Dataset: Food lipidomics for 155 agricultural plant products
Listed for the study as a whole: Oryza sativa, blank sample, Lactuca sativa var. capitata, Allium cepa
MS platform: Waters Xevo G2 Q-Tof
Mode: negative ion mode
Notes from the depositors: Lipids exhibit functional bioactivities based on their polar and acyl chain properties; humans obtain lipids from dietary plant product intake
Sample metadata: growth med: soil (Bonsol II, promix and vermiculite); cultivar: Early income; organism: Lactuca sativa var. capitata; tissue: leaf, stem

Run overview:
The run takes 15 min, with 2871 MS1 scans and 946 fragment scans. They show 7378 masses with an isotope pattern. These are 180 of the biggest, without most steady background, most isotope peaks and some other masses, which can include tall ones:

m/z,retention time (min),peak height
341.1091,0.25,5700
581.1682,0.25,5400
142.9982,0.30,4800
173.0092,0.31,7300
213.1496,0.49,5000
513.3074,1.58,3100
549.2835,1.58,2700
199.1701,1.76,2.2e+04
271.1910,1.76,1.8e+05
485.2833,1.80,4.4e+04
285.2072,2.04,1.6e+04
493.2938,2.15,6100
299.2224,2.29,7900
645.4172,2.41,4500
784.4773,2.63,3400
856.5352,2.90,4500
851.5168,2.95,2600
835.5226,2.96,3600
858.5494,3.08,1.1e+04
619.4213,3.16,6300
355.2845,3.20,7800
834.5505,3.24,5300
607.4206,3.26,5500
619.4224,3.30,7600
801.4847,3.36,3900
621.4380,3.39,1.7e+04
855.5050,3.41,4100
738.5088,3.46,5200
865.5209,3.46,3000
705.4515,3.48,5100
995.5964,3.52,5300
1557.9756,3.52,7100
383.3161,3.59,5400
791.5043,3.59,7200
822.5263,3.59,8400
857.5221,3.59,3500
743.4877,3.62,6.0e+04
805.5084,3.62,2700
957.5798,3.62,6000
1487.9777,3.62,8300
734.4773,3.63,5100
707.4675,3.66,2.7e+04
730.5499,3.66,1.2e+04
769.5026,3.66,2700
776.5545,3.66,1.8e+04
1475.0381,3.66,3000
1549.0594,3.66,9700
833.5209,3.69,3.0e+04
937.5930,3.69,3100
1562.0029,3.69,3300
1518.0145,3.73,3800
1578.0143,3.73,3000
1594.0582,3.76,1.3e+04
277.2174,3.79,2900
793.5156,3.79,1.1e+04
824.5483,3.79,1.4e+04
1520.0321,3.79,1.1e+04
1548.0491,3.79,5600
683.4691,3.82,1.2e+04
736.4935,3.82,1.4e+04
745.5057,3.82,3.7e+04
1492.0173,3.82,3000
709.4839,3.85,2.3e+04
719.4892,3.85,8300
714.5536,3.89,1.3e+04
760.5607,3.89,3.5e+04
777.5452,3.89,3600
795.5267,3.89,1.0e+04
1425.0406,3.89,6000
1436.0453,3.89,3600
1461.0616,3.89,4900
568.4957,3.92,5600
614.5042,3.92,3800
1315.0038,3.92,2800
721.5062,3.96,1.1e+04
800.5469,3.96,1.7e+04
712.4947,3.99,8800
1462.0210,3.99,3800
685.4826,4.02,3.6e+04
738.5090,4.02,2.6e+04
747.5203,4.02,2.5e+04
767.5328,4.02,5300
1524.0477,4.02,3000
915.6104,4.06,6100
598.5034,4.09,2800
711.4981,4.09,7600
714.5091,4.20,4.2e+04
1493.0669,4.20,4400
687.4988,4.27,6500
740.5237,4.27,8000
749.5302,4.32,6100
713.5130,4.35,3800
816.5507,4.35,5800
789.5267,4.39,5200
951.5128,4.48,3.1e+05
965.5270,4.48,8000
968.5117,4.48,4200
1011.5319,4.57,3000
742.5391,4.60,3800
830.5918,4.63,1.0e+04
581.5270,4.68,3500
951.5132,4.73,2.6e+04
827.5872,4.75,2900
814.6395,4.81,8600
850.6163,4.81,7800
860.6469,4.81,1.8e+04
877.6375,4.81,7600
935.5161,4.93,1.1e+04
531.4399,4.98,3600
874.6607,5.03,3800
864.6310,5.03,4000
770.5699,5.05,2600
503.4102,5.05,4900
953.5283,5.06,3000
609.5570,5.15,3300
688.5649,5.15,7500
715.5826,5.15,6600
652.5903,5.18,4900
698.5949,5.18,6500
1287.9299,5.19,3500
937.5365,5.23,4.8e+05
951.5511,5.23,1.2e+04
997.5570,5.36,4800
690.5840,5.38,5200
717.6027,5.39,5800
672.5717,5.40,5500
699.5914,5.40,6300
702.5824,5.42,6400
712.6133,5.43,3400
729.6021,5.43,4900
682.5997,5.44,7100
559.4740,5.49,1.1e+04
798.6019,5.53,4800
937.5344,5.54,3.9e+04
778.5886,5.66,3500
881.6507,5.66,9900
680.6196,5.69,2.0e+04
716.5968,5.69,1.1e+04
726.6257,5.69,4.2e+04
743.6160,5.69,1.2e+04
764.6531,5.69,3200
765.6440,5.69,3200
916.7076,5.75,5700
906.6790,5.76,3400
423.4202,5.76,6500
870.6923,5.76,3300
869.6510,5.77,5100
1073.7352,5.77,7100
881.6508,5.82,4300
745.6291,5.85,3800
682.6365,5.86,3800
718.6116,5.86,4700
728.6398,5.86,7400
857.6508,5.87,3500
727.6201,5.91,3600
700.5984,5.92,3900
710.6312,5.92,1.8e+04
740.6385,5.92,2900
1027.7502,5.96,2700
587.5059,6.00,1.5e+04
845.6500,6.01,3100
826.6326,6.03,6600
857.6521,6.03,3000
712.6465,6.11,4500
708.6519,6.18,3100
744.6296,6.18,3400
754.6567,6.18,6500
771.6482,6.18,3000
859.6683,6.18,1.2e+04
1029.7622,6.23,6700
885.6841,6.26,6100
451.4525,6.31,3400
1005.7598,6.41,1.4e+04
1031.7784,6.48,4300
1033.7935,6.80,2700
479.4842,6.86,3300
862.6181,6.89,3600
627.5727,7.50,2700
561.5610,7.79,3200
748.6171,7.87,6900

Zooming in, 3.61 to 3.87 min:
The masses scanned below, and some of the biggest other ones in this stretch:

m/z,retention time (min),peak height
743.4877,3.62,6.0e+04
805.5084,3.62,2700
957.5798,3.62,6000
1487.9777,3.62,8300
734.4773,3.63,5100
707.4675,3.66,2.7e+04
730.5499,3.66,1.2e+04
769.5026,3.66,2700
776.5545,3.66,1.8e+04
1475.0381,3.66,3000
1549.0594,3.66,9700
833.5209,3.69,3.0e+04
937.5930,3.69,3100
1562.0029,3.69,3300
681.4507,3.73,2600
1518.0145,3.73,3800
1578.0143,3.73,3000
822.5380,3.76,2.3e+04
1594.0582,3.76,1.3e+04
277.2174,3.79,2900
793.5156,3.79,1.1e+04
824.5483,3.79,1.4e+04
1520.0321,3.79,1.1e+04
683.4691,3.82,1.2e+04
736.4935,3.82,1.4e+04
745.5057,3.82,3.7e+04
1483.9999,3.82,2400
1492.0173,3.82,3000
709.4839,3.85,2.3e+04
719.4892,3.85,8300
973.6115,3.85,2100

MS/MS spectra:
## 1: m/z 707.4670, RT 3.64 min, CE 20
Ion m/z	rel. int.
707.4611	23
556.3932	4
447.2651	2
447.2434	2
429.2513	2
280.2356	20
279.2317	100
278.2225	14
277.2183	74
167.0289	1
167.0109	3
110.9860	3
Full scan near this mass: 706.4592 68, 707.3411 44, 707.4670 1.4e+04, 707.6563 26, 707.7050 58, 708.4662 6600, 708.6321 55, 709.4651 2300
Composition C40H68O8P-; not identified further.
Assigned peaks:
  277.2183 C18H29O2-
  279.2317 C18H31O2-
  707.4611 precursor

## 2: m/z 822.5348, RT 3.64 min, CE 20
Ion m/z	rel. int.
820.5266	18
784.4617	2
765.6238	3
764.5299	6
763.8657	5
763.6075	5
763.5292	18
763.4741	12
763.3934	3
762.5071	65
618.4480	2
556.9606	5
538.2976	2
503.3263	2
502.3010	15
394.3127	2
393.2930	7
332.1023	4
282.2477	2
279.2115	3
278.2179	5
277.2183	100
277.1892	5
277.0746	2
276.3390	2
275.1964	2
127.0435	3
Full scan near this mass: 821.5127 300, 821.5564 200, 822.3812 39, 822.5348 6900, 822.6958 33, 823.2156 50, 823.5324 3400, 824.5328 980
Lipid: PC 18:3_18:3 (C44H76NO8P, [M+HCOO]-).
Assigned peaks:
  277.2183 C18H29O2-
  762.5071 C43H73NO8P- (C2H4O2 lost)
  763.5292 C44H76O8P- (CHNO2 lost)

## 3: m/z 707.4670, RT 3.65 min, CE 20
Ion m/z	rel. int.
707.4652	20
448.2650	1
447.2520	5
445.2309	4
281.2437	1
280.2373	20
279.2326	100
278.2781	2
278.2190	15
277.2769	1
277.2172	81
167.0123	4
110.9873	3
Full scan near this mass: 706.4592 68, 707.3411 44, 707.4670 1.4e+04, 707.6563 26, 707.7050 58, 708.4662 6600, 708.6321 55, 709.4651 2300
Composition C40H68O8P-; not identified further. Likely class: Glycerophospholipids.
Assigned peaks:
  167.0123 C4H8O5P-
  277.2172 C18H29O2-
  279.2326 C18H31O2-
  447.2520 C22H40O7P-
  707.4652 precursor

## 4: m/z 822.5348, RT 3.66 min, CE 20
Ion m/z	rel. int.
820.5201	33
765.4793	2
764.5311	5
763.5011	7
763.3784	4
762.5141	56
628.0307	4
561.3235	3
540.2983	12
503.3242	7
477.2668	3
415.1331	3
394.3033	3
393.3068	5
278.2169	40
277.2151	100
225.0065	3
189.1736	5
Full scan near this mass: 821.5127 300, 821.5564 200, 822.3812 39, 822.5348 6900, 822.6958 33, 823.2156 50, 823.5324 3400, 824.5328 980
Lipid: PC 18:3_18:3 (C44H76NO8P, [M+HCOO]-).
Assigned peaks:
  277.2151 C18H29O2-
  540.2983 C24H47NO10P-
  763.5011 C43H72O9P- (C2H5NO lost)

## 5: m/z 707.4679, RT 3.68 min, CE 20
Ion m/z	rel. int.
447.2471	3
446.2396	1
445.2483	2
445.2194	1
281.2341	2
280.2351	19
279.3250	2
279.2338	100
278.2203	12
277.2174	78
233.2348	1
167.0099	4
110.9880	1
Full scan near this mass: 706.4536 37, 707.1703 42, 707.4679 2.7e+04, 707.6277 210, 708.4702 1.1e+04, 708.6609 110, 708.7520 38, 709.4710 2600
Composition C40H68O8P-; not identified further. Likely class: Glycerophospholipids.
Assigned peaks:
  277.2174 C18H29O2-
  279.2338 C18H31O2-

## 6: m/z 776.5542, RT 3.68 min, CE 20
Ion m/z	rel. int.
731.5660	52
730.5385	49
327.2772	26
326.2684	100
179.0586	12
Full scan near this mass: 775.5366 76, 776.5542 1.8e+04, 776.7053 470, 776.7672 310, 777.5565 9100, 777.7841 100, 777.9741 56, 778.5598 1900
Composition C41H78NO12-; not identified further. Likely class: Sphingolipids.
Assigned peaks:
  326.2684 C19H36NO3-

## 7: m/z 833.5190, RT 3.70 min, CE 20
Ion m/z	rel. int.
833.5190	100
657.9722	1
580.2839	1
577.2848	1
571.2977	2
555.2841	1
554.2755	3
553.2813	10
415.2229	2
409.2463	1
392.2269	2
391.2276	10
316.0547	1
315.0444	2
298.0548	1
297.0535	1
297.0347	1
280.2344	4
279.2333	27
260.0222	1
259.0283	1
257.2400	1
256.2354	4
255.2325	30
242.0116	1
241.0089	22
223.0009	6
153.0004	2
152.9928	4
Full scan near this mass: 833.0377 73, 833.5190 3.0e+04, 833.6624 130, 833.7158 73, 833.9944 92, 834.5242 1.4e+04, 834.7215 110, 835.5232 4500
Composition C43H78O13P-; not identified further. Likely class: Glycerophospholipids.
Assigned peaks:
  223.0009 C6H8O7P-
  255.2325 C16H31O2-
  279.2333 C18H31O2-
  553.2813 C25H46O11P-
  833.5190 precursor

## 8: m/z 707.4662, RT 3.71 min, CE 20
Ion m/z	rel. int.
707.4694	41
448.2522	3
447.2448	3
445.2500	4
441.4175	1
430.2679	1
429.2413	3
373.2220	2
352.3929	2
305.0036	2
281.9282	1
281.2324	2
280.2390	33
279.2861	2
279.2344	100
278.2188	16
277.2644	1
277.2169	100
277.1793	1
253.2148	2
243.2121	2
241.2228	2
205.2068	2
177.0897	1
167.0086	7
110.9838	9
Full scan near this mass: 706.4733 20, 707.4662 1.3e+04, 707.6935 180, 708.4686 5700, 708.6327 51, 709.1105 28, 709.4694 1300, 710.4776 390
Composition C40H68O8P-; not identified further.
Assigned peaks:
  277.2169 C18H29O2-
  279.2344 C18H31O2-
  445.2500 C26H38O4P-
  707.4694 precursor

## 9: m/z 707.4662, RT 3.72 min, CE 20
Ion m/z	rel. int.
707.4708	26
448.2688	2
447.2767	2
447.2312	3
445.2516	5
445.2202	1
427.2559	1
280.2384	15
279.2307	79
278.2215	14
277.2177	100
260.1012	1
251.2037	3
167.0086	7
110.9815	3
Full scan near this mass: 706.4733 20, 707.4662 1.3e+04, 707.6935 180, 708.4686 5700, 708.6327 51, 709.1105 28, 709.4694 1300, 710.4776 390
Composition C40H68O8P-; not identified further. A better scan would help confirm this.

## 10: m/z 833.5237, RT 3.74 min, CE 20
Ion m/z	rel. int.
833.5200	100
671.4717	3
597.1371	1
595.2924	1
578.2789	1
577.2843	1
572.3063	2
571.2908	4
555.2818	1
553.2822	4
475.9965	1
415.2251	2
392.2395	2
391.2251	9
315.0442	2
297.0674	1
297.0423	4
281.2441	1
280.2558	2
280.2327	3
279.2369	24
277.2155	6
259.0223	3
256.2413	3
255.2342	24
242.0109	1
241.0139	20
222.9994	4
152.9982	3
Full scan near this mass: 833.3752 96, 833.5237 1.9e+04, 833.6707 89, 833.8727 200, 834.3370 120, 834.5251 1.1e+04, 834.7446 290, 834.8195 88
phosphatidylinositol; PI 16:0_18:2; C43H79O13P; [M-H]-.
Assigned peaks:
  255.2342 C16H31O2-
  259.0223 C6H12O9P-
  277.2155 C18H29O2-
  297.0423 C16H9O6-
  553.2822 C25H46O11P-
  571.2908 C25H48O12P-
  833.5200 precursor

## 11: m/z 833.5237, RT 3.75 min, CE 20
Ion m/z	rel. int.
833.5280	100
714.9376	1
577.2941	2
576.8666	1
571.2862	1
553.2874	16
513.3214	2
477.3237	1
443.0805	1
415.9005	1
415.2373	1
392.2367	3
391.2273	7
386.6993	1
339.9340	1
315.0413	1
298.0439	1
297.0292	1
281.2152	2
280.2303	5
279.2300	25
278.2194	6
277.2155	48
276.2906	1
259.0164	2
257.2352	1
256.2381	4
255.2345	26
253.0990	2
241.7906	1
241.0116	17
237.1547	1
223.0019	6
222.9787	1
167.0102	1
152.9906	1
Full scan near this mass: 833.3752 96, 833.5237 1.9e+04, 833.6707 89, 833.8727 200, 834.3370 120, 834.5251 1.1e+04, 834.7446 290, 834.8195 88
PI 16:0_18:2, C43H79O13P, [M-H]-; phosphatidylinositol by its class-specific fragments. Chain lengths come from the fragments; sn-positions and double-bond positions are open.
Assigned peaks:
  241.0116 C6H10O8P-
  255.2345 C16H31O2-
  259.0164 C13H8O4P-
  277.2155 C18H29O2-
  513.3214 C24H50O9P-
  833.5280 precursor

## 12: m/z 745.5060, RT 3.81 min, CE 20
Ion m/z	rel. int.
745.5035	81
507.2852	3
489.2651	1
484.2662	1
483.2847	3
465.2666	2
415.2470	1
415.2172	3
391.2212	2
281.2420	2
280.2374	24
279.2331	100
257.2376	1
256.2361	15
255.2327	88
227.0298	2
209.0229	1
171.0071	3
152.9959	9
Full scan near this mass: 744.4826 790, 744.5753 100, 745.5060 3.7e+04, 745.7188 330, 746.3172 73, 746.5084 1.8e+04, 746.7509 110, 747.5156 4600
[M-H]- of PG 16:0_18:2, C40H75O10P (rule-based lipid annotation).
Assigned peaks:
  152.9959 C3H6O5P-
  255.2327 C16H31O2-
  279.2331 C18H31O2-
  745.5035 precursor

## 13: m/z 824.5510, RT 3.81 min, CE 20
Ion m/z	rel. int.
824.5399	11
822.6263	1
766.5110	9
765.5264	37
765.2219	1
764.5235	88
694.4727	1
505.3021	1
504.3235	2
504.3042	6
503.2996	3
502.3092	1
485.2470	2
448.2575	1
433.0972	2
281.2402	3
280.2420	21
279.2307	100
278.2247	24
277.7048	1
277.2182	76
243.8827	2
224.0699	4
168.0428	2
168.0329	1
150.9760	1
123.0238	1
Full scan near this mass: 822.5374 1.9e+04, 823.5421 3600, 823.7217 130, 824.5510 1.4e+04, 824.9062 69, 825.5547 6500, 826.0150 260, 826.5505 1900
[M+HCOO]- of PC 18:2_18:3, C44H78NO8P (rule-based lipid annotation).
Assigned peaks:
  277.2182 C18H29O2-
  279.2307 C18H31O2-
  764.5235 C43H75NO8P- (C2H4O2 lost)
  766.5110 C42H73NO9P- (C3H6O lost)
  824.5399 precursor

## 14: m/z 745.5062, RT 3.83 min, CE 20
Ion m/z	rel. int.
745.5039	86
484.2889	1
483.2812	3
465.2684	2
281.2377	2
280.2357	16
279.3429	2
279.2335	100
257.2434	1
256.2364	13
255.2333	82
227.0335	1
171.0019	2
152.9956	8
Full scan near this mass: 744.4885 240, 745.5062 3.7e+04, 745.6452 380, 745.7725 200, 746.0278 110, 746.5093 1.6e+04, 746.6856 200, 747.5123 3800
[M-H]- of PG 16:0_18:2, C40H75O10P (rule-based lipid annotation).
Assigned peaks:
  152.9956 C3H6O5P-
  255.2333 C16H31O2-
  279.2335 C18H31O2-
  745.5039 precursor

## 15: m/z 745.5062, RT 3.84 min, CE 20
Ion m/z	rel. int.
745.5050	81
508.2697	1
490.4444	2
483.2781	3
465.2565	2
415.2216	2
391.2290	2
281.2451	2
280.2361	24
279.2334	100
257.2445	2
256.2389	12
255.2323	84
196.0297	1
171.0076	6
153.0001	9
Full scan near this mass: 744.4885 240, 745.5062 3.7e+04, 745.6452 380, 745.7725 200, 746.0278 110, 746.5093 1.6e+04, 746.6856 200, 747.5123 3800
C40H74O10P-; most likely C40H75O10P as [M-H]-. No structure assigned. Likely class: Glycerophospholipids.
Assigned peaks:
  255.2323 C16H31O2-
  279.2334 C18H31O2-
  745.5050 precursor

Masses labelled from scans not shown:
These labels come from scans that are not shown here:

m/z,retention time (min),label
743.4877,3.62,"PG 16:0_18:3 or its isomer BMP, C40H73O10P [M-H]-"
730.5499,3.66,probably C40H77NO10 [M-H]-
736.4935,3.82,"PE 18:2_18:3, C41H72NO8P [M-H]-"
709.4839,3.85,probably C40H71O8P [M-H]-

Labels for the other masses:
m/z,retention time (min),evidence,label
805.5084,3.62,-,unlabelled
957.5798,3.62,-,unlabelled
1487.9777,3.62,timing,probably [2M-H]- of the molecule that gives 743.4877 (PG 16:0_18:3 or its isomer BMP)
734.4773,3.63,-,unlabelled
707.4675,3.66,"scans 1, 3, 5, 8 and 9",C40H68O8P-
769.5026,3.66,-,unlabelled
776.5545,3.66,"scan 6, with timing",probably [M+HCOO]- of the molecule that gives 730.5499 (C40H77NO10)
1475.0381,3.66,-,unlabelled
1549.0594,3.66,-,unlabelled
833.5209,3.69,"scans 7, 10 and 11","PI 16:0_18:2, C43H79O13P [M-H]-"
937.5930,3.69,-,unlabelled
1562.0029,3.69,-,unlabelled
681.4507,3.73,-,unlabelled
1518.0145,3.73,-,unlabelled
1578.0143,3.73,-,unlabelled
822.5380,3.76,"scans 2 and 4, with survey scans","probably an isotope peak of 819.5283, and not the ion that its scan alone suggests"
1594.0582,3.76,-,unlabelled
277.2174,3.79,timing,probably an in-source fragment of the molecule that gives 824.5483 (PC 18:2_18:3)
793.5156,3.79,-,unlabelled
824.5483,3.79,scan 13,"PC 18:2_18:3, C44H78NO8P [M+HCOO]-"
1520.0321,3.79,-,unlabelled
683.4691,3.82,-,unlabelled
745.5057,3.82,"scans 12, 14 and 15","PG 16:0_18:2 or its isomer BMP, C40H75O10P [M-H]-"
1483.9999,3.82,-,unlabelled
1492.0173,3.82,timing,probably [2M-H]- of the molecule that gives 745.5057 (PG 16:0_18:2 or its isomer BMP)
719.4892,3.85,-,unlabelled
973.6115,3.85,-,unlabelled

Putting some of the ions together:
- At 3.62 min, 2 masses probably come from one molecule, PG 16:0_18:3 or its isomer BMP (C40H73O10P): 743.4877 [M-H]- and 1487.9777 [2M-H]-.
- At 3.66 min, 2 masses probably come from one molecule, C40H77NO10: 730.5499 [M-H]- and 776.5545 [M+HCOO]-.
- At 3.79 min, 2 masses probably come from one molecule, PC 18:2_18:3 (C44H78NO8P): 824.5483 [M+HCOO]- and 277.2174 fragment.
- At 3.82 min, 2 masses probably come from one molecule, PG 16:0_18:2 or its isomer BMP (C40H75O10P): 745.5057 [M-H]- and 1492.0173 [2M-H]-.